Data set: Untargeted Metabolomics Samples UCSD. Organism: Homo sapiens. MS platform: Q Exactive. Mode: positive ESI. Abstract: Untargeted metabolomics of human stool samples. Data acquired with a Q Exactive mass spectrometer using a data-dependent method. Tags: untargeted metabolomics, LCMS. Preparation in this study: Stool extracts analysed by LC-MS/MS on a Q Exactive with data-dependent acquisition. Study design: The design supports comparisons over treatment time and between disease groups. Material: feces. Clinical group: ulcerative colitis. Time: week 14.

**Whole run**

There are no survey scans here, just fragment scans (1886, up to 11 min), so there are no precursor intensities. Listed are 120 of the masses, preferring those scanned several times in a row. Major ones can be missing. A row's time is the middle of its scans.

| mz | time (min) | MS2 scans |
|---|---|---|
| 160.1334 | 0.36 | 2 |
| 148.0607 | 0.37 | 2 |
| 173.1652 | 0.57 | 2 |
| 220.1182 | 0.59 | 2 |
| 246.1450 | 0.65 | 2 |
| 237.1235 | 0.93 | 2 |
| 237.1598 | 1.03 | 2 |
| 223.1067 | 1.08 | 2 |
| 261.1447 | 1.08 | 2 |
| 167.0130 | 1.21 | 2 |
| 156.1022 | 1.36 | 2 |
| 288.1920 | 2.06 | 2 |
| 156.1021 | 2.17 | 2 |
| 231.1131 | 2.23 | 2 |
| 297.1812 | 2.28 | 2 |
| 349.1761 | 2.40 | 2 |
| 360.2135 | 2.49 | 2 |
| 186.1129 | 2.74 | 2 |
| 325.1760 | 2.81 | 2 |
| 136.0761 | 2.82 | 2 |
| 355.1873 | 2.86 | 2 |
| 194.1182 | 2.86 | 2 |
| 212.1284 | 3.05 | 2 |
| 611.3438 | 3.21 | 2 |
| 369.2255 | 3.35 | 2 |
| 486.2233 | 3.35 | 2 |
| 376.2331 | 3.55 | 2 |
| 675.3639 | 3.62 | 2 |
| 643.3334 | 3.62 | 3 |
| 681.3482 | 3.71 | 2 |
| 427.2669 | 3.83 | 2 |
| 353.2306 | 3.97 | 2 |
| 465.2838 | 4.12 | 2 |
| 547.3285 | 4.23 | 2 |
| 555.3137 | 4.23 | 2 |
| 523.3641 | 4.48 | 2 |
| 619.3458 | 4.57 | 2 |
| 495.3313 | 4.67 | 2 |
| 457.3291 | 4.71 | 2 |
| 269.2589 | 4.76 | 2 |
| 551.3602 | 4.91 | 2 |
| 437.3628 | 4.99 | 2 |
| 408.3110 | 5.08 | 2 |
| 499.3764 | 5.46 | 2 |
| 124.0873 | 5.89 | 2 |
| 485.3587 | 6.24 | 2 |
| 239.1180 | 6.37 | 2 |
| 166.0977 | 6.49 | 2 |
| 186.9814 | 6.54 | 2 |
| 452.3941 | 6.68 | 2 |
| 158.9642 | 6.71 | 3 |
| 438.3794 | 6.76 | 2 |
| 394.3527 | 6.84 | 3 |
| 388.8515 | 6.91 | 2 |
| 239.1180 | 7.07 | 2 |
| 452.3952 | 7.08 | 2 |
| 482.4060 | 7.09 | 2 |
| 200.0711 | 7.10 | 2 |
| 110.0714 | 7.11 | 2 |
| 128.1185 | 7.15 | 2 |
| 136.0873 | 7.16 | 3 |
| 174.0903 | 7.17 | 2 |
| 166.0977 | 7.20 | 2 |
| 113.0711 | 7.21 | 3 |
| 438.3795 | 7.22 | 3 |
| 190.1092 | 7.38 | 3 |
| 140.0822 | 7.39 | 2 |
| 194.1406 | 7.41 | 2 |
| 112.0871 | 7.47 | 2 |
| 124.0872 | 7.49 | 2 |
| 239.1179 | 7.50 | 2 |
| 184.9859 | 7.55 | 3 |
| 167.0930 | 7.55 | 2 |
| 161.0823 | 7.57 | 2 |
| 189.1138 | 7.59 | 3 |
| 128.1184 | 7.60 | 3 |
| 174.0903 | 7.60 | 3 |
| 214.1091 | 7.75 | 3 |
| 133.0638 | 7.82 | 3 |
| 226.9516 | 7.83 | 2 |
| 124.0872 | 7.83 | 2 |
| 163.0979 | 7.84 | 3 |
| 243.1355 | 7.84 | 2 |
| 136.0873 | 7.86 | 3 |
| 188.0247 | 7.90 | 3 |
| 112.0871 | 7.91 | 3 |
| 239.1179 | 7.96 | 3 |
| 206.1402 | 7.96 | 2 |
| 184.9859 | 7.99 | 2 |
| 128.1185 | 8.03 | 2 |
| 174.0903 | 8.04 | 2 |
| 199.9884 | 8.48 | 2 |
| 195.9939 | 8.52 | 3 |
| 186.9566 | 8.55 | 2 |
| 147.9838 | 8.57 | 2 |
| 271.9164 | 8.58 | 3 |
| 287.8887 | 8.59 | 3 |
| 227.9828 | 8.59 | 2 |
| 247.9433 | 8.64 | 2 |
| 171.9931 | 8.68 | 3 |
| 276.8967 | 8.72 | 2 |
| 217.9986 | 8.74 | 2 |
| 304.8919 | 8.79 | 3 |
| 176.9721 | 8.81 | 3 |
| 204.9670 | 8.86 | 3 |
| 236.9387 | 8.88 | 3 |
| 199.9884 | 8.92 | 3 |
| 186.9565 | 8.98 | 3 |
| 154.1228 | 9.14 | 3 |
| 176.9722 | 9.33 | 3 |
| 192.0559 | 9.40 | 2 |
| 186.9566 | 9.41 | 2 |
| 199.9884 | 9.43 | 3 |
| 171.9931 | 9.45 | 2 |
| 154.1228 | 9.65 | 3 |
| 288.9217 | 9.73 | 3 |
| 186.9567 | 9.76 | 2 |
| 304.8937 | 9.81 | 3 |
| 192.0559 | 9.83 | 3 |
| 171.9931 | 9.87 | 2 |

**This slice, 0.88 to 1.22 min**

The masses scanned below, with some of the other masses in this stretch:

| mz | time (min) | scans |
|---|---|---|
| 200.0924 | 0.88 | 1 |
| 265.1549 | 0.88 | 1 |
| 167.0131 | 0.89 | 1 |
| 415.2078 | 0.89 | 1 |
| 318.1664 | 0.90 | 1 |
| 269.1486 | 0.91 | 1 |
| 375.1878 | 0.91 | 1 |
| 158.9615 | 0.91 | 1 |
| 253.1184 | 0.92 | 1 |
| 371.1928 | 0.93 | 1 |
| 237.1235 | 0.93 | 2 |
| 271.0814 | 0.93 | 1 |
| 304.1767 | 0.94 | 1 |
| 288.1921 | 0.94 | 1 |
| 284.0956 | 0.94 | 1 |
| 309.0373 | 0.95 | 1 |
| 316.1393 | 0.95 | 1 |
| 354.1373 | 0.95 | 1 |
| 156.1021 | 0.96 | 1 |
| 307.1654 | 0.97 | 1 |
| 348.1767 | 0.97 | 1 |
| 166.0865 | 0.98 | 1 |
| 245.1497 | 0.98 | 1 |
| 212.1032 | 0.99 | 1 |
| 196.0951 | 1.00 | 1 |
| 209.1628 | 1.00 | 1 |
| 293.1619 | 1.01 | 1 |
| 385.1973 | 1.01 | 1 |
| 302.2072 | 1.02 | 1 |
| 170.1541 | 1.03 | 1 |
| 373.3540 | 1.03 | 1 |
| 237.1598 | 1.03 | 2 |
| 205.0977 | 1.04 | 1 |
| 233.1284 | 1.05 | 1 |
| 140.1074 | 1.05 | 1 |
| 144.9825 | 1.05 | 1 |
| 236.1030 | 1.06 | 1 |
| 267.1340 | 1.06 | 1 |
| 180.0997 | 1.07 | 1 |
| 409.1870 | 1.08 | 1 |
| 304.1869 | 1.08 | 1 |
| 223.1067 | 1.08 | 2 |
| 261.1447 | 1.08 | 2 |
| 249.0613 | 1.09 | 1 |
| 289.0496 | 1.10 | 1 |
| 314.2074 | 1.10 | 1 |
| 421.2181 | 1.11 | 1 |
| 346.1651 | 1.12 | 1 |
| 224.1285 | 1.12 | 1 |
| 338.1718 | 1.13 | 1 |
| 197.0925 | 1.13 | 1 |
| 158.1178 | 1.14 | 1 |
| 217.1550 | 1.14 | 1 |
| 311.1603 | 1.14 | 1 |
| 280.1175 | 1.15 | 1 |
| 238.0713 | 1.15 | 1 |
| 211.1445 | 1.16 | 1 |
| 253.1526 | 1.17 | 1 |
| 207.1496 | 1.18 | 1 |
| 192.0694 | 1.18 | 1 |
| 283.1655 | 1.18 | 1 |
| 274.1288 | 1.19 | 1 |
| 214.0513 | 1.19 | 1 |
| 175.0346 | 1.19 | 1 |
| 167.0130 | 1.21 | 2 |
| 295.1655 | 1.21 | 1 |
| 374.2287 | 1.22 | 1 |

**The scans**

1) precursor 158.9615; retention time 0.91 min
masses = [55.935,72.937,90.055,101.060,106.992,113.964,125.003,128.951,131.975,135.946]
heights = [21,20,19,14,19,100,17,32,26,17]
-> Likely salt cluster ion.

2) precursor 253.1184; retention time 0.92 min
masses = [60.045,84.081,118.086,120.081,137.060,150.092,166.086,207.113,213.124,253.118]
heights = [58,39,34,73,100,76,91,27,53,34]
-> Likely Ser-phe, NC(CO)C(=O)NC(Cc1ccccc1)C(=O)O or a close isomer (C12H16N2O4, [M+H]+).
Fragment ions:
60.045: C2H6NO+
84.081: C5H10N+
118.086: C5H12NO2+
120.081: C8H10N+
137.060: C8H9O2+
150.092: C9H12NO+
166.086: C9H12NO2+
207.113: C11H15N2O2+
253.118: C12H17N2O4+ precursor

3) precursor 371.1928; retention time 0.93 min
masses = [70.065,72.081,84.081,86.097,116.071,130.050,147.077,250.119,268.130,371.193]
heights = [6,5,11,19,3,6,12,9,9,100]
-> Best ion formula, uncertain: C16H27N4O6+.
Fragment ions:
70.065: C4H8N+
72.081: C4H10N+
84.081: C5H10N+
86.097: C5H12N+
116.071: C5H10NO2+
130.050: C5H8NO3+
147.077: C5H11N2O3+
250.119: C12H16N3O3+
268.130: C12H18N3O4+
371.193: C16H27N4O6+ precursor

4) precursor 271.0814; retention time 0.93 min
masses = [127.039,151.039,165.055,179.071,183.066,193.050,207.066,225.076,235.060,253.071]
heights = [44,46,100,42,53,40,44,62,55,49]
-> Composition C12H15O7+; not identified further.
Fragment ions:
127.039: C6H7O3+
151.039: C8H7O3+
165.055: C9H9O3+
179.071: C10H11O3+
183.066: C9H11O4+
193.050: C10H9O4+
207.066: C11H11O4+
225.076: C11H13O5+
235.060: C12H11O5+
253.071: C12H13O6+

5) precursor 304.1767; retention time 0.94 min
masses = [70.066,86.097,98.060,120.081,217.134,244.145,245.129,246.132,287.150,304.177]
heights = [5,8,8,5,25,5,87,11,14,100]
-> [M+H]+ of C15H21N5O2; a weak lead is N=C(N)NCCCC1NC(=O)C(Cc2ccccc2)NC1=O or something close to it. Likely class: Carboxylic acids and derivatives.
Fragment ions:
70.066: C4H8N+
86.097: C5H12N+
98.060: C5H8NO+
120.081: C8H10N+
217.134: C13H17N2O+
244.145: C14H18N3O+
245.129: C14H17N2O2+
287.150: C15H19N4O2+
304.177: C15H22N5O2+ precursor

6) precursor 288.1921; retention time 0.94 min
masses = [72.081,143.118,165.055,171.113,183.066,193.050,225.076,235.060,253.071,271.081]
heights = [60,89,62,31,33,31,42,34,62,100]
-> C13H26N3O4+; most likely C13H25N3O4 as [M+H]+. No structure assigned. Some main peaks are unassigned, so the spectrum may be mixed.

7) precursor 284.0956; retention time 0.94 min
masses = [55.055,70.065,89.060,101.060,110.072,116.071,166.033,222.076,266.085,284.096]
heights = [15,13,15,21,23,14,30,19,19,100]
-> Mass differences fit H2O to 266.085. Small ions: 116.071 C5H10NO2+, 101.060 C5H9O2+, 89.060 C4H9O2+, 70.065 C4H8N+, 55.055 C4H7+. Often a marker: 89.060 (polyethylene glycol unit), 70.065 (proline immonium); isomers are possible.

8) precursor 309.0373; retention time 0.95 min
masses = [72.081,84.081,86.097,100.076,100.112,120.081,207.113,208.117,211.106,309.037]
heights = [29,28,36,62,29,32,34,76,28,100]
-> Small ions: 100.112 C6H14N+, 100.076 C5H10NO+, 86.097 C5H12N+, 84.081 C5H10N+, 72.081 C4H10N+. Often a marker: 86.097 (leucine or isoleucine immonium), 84.081 (lysine or pipecolate immonium); isomers are possible.

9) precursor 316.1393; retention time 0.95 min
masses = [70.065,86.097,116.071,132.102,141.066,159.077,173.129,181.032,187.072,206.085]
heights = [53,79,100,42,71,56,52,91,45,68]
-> Small ions: 173.129 C8H17N2O2+, 159.077 C6H11N2O3+, 141.066 C6H9N2O2+, 132.102 C6H14NO2+, 116.071 C5H10NO2+, 86.097 C5H12N+, 70.065 C4H8N+. Often a marker: 86.097 (leucine or isoleucine immonium), 70.065 (proline immonium); isomers are possible.

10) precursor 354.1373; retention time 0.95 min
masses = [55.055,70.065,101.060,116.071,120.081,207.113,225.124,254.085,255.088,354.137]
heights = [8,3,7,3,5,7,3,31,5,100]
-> Small ions: 120.081 C8H10N+, 116.071 C5H10NO2+, 101.060 C5H9O2+, 70.065 C4H8N+, 55.055 C4H7+. Often a marker: 120.081 (phenylalanine immonium); isomers are possible.

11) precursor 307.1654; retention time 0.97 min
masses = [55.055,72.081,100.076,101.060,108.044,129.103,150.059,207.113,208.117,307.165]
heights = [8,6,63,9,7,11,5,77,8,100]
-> Best ion formula, uncertain: C16H23N2O4+. This scan alone may not settle the call.
Fragment ions:
55.055: C4H7+
72.081: C4H10N+
100.076: C5H10NO+
101.060: C5H9O2+
108.044: C6H6NO+
129.103: C6H13N2O+
207.113: C11H15N2O2+
307.165: C16H23N2O4+ precursor

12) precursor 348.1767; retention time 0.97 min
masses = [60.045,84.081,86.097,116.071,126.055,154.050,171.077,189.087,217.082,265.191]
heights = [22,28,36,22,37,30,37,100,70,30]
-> C14H26N3O7+; most likely C14H25N3O7 as [M+H]+. No structure assigned.
Possible structures for C14H25N3O7 [M+H]+ (probability):
Ser-Glu-Leu, CC(C)CC(NC(=O)C(CCC(=O)O)NC(=O)C(N)CO)C(=O)O 24%
Ser-Glu-Ile, CCC(C)C(NC(=O)C(CCC(=O)O)NC(=O)C(N)CO)C(=O)O 7%
other 69%
Fragment ions:
60.045: C2H6NO+
84.081: C5H10N+
86.097: C5H12N+
116.071: C5H10NO2+
126.055: C6H8NO2+
154.050: C7H8NO3+
171.077: C7H11N2O3+
189.087: C7H13N2O4+
217.082: C8H13N2O5+

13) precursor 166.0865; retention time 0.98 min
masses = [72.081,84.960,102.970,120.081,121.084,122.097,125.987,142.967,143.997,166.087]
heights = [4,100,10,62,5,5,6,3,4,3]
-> Composition C9H12NO2+; not identified further. May be an in-source fragment. Some main peaks are unassigned, so the spectrum may be mixed.

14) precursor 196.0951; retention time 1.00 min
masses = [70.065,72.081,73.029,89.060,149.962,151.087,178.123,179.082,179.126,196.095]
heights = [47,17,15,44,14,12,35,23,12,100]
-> Best ion formula, uncertain: C8H15NNaO3+. This ion alone may not settle the call.

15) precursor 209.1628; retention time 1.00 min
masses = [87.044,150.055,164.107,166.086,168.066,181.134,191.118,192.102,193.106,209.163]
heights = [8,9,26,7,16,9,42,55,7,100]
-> Composition C10H22N2NaO+; not identified further. This ion alone may not settle the call.

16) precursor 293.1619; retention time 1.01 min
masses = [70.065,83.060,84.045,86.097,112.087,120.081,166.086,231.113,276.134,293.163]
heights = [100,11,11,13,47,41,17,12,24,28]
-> Formula candidates: C14H21N4O3+, score 0.69. The first would be C14H20N4O3 as [M+H]+. If C14H21N4O3+: peaks explained: 276.134 C14H18N3O3+, 231.113 C13H15N2O2+, 166.086 C9H12NO2+, 120.081 C8H10N+, 112.087 C5H10N3+, 86.097 C5H12N+, 84.045 C4H6NO+, 83.060 C4H7N2+, 70.065 C4H8N+.

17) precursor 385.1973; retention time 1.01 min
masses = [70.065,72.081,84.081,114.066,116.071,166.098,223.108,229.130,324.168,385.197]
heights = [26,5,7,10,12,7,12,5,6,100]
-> Small ions: 166.098 C8H12N3O+, 116.071 C5H10NO2+, 114.066 C4H8N3O+, 84.081 C5H10N+, 72.081 C4H10N+, 70.065 C4H8N+. Often a marker: 84.081 (lysine or pipecolate immonium), 70.065 (proline immonium); isomers are possible.

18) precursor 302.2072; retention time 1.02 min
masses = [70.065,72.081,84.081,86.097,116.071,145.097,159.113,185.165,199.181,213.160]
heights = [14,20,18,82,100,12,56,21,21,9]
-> C14H28N3O4+; most likely C14H27N3O4 as [M+H]+. No structure assigned. Likely class: Polypeptides.
Fragment ions:
70.065: C4H8N+
72.081: C4H10N+
84.081: C5H10N+
86.097: C5H12N+
116.071: C5H10NO2+
145.097: C6H13N2O2+
159.113: C7H15N2O2+
185.165: C10H21N2O+
199.181: C11H23N2O+
213.160: C11H21N2O2+

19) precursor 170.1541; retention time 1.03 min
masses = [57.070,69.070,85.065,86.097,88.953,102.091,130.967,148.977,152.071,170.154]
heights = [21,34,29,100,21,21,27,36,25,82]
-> C10H20NO+; most likely C10H19NO as [M+H]+. No structure assigned.
Fragment ions:
57.070: C4H9+
69.070: C5H9+
85.065: C5H9O+
86.097: C5H12N+
102.091: C5H12NO+
170.154: C10H20NO+ precursor

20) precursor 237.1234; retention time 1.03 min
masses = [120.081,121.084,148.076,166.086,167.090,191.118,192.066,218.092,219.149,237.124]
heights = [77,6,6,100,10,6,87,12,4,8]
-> Composition C12H17N2O3+; not identified further.
Possible structures for C12H16N2O3 [M+H]+ (probability):
Ala-phe, CC(N)C(=O)NC(Cc1ccccc1)C(=O)O 29%
2-(ethylcarbamoylamino)-3-phenylpropanoic acid, CCNC(=O)NC(Cc1ccccc1)C(=O)O 8%
beta-Ala-Phe, NCCC(=O)NC(Cc1ccccc1)C(=O)O 3%
other 60%
Fragment ions:
120.081: C8H10N+
148.076: C9H10NO+
166.086: C9H12NO2+
191.118: C11H15N2O+
192.066: C10H10NO3+
237.124: C12H17N2O3+ precursor

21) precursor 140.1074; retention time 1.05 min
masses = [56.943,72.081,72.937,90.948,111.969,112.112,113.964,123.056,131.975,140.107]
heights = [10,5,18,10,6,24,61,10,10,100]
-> Best ion formula, uncertain: C8H14NO+. This ion alone may not settle the call.

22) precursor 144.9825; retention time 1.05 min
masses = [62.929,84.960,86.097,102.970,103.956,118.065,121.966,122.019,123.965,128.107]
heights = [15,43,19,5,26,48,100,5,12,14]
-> Likely inorganic or metal-containing ion.

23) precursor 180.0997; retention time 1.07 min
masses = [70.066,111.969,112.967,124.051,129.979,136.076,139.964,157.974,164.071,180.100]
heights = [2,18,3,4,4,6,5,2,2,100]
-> Composition C8H15NNaO2+; not identified further. This ion alone may not settle the call.

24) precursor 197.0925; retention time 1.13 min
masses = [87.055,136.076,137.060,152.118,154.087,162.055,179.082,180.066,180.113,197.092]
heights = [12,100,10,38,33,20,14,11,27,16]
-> Composition C9H13N2O3+; not identified further.
Fragment ions:
87.055: C3H7N2O+
136.076: C8H10NO+
137.060: C8H9O2+
154.087: C8H12NO2+
162.055: C9H8NO2+
179.082: C9H11N2O2+
180.066: C9H10NO3+
197.092: C9H13N2O3+ precursor

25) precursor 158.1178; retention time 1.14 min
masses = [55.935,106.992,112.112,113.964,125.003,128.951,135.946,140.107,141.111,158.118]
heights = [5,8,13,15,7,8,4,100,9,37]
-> Composition C8H16NO2+; not identified further.
Fragment ions:
112.112: C7H14N+
140.107: C8H14NO+
158.118: C8H16NO2+ precursor

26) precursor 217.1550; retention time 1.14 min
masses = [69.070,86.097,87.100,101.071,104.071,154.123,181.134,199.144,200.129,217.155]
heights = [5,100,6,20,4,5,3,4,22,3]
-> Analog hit: H-Leu-Ile-OH | CCC(C)C(NC(=O)C(N)CC(C)C)C(=O)O | [M+H]+ | delta -28.0313 | -C2H4. Ion C10H21N2O3+, neutral C10H20N2O3. The formula is firmer than the structure.
Fragment ions:
69.070: C5H9+
86.097: C5H12N+
101.071: C4H9N2O+
104.071: C4H10NO2+
217.155: C10H21N2O3+ precursor

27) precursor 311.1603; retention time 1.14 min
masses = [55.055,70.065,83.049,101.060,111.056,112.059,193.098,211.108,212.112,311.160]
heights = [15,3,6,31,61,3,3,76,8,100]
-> C15H23N2O5+ fits the precursor's mass; [M+H]+ of C15H22N2O5. Structure not assigned.
Fragment ions:
55.055: C4H7+
83.049: C5H7O+
101.060: C5H9O2+
111.056: C5H7N2O+
193.098: C10H13N2O2+
211.108: C10H15N2O3+
311.160: C15H23N2O5+ precursor

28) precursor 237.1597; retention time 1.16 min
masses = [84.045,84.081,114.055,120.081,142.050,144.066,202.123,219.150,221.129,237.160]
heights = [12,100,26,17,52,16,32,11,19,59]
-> Composition C13H21N2O2+; not identified further.
Fragment ions:
84.045: C4H6NO+
84.081: C5H10N+
114.055: C5H8NO2+
120.081: C8H10N+
202.123: C13H16NO+
219.150: C13H19N2O+
221.129: C12H17N2O2+
237.160: C13H21N2O2+ precursor

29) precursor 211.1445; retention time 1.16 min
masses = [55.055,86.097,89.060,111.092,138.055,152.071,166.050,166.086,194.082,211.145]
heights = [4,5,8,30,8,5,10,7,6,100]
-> Composition C11H19N2O2+; not identified further.
Fragment ions:
55.055: C4H7+
86.097: C5H12N+
111.092: C6H11N2+
138.055: C7H8NO2+
152.071: C8H10NO2+
166.086: C9H12NO2+
211.145: C11H19N2O2+ precursor

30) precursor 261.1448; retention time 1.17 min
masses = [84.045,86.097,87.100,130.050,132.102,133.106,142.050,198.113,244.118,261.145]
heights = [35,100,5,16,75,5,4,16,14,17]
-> [M+H]+, C11H20N2O5, CC(C)CC(NC(=O)CCC(N)C(=O)O)C(=O)O, gamma-Glutamylleucine [level 2] No standard was run, so an isomer is possible.
Fragment ions:
84.045: C4H6NO+
86.097: C5H12N+
130.050: C5H8NO3+
132.102: C6H14NO2+
142.050: C6H8NO3+
198.113: C10H16NO3+
244.118: C11H18NO5+
261.145: C11H21N2O5+ precursor

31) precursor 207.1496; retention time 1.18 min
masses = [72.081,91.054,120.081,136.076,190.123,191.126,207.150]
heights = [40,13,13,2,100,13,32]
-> C12H19N2O+; most likely C12H18N2O as [M+H]+. No structure assigned.
Possible structures for C12H18N2O [M+H]+ (probability):
N-(4-aminobutyl)-2-phenylacetamide, NCCCCNC(=O)Cc1ccccc1 (in silico) 22%
other 78%
Fragment ions:
72.081: C4H10N+
91.054: C7H7+
120.081: C8H10N+
190.123: C12H16NO+
207.150: C12H19N2O+ precursor

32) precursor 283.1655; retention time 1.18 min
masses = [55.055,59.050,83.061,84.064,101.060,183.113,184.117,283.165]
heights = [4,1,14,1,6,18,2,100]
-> Best ion formula, uncertain: C14H23N2O4+.
Possible structures for C14H23N2O4 [M]+ (probability):
Cc1n(CCCCC(=O)O)cc[n+]1CCCCC(=O)O (in silico) 16%
other 84%
Fragment ions:
55.055: C4H7+
83.061: C4H7N2+
101.060: C5H9O2+
183.113: C9H15N2O2+
283.165: C14H23N2O4+ precursor

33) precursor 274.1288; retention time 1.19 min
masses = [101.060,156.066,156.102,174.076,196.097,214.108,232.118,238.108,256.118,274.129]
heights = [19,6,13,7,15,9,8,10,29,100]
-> Composition C12H20NO6+; not identified further.
Fragment ions:
101.060: C5H9O2+
156.066: C7H10NO3+
156.102: C8H14NO2+
174.076: C7H12NO4+
196.097: C10H14NO3+
214.108: C10H16NO4+
232.118: C10H18NO5+
238.108: C12H16NO4+
256.118: C12H18NO5+
274.129: C12H20NO6+ precursor

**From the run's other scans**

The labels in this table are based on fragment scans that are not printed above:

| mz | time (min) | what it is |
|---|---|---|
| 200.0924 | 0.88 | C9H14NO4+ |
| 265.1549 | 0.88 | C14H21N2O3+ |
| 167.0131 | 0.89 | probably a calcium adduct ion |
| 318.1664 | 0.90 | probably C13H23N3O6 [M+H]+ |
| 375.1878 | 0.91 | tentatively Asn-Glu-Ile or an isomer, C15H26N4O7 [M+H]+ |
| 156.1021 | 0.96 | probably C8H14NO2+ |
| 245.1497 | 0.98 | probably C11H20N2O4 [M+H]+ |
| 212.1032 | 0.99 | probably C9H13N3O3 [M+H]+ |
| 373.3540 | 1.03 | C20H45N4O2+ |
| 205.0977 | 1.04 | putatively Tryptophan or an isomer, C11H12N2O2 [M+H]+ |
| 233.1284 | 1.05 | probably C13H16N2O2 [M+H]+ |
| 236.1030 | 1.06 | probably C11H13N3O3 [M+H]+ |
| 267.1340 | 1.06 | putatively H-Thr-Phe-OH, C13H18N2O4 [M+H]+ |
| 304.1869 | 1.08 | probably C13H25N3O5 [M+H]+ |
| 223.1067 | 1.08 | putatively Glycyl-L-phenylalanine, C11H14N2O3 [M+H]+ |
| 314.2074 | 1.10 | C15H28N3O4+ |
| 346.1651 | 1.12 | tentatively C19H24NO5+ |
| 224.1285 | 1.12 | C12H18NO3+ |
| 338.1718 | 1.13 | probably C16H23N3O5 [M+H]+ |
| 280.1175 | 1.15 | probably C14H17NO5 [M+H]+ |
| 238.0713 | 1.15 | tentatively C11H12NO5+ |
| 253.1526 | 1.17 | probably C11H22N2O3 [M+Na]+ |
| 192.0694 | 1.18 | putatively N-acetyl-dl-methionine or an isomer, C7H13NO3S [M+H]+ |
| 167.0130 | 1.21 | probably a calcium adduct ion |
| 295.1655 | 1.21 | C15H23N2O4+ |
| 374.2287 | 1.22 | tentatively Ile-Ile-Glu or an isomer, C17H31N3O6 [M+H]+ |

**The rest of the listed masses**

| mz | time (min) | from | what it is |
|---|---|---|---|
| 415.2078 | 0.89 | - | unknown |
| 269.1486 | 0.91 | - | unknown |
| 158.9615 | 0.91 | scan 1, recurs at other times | probably a salt cluster ion (perhaps background, or a peak's tail) |
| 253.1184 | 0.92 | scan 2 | likely Ser-phe or an isomer, C12H16N2O4 [M+H]+ |
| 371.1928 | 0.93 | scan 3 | tentatively C16H27N4O6+ |
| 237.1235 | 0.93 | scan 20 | C12H17N2O3+ |
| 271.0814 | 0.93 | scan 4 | C12H15O7+ |
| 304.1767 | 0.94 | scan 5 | tentatively N=C(N)NCCCC1NC(=O)C(Cc2ccccc2)NC1=O or an isomer, C15H21N5O2 [M+H]+ |
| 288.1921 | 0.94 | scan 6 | probably C13H25N3O4 [M+H]+ (the spectrum may be mixed) |
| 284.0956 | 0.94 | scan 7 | unknown |
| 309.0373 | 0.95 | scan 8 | unknown |
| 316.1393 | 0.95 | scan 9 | unknown |
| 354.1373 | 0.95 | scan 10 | unknown |
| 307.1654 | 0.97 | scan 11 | tentatively C16H23N2O4+ |
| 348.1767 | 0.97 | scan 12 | probably C14H25N3O7 [M+H]+ |
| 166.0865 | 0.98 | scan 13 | probably C9H12NO2+ (the spectrum may be mixed) |
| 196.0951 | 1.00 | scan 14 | tentatively C8H15NNaO3+ |
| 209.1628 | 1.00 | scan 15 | probably C10H22N2NaO+ |
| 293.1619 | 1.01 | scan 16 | unknown |
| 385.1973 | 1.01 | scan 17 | unknown |
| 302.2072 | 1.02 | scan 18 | probably C14H27N3O4 [M+H]+ |
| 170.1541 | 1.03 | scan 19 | probably C10H19NO [M+H]+ |
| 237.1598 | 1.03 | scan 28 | C13H21N2O2+ |
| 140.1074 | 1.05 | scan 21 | tentatively C8H14NO+ |
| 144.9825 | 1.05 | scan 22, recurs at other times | probably an inorganic or metal-containing ion (perhaps background, or a peak's tail) |
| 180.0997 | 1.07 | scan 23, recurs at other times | probably C8H15NNaO2+ (perhaps background, or a peak's tail) |
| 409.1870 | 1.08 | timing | probably [2M+H]+ of the molecule that gives 205.0977 (putatively Tryptophan or an isomer) |
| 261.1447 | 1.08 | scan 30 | putatively gamma-Glutamylleucine or an isomer, C11H20N2O5 [M+H]+ |
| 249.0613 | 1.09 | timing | probably [M+2Na-H]+ of the molecule that gives 205.0977 (putatively Tryptophan or an isomer) |
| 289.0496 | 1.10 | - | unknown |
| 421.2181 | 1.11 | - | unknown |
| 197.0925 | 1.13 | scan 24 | C9H13N2O3+ |
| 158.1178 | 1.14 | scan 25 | C8H16NO2+ |
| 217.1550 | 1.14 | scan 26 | probably C10H20N2O3 [M+H]+ |
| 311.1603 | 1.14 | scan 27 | probably C15H22N2O5 [M+H]+ |
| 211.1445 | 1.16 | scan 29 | C11H19N2O2+ |
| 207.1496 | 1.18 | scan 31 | probably C12H18N2O [M+H]+ |
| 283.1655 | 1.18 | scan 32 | tentatively C14H23N2O4+ |
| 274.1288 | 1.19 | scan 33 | C12H20NO6+ |
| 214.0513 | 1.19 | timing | probably [M+Na]+ of the molecule that gives 192.0694 (putatively N-acetyl-dl-methionine or an isomer) |
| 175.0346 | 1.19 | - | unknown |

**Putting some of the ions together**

- At 1.04 min, 3 masses probably come from one molecule, putatively Tryptophan or an isomer (C11H12N2O2): 205.0977 [M+H]+, 249.0613 [M+2Na-H]+ and 409.1870 [2M+H]+.
- At 1.18 min, 2 masses probably come from one molecule, putatively N-acetyl-dl-methionine or an isomer (C7H13NO3S): 192.0694 [M+H]+ and 214.0513 [M+Na]+.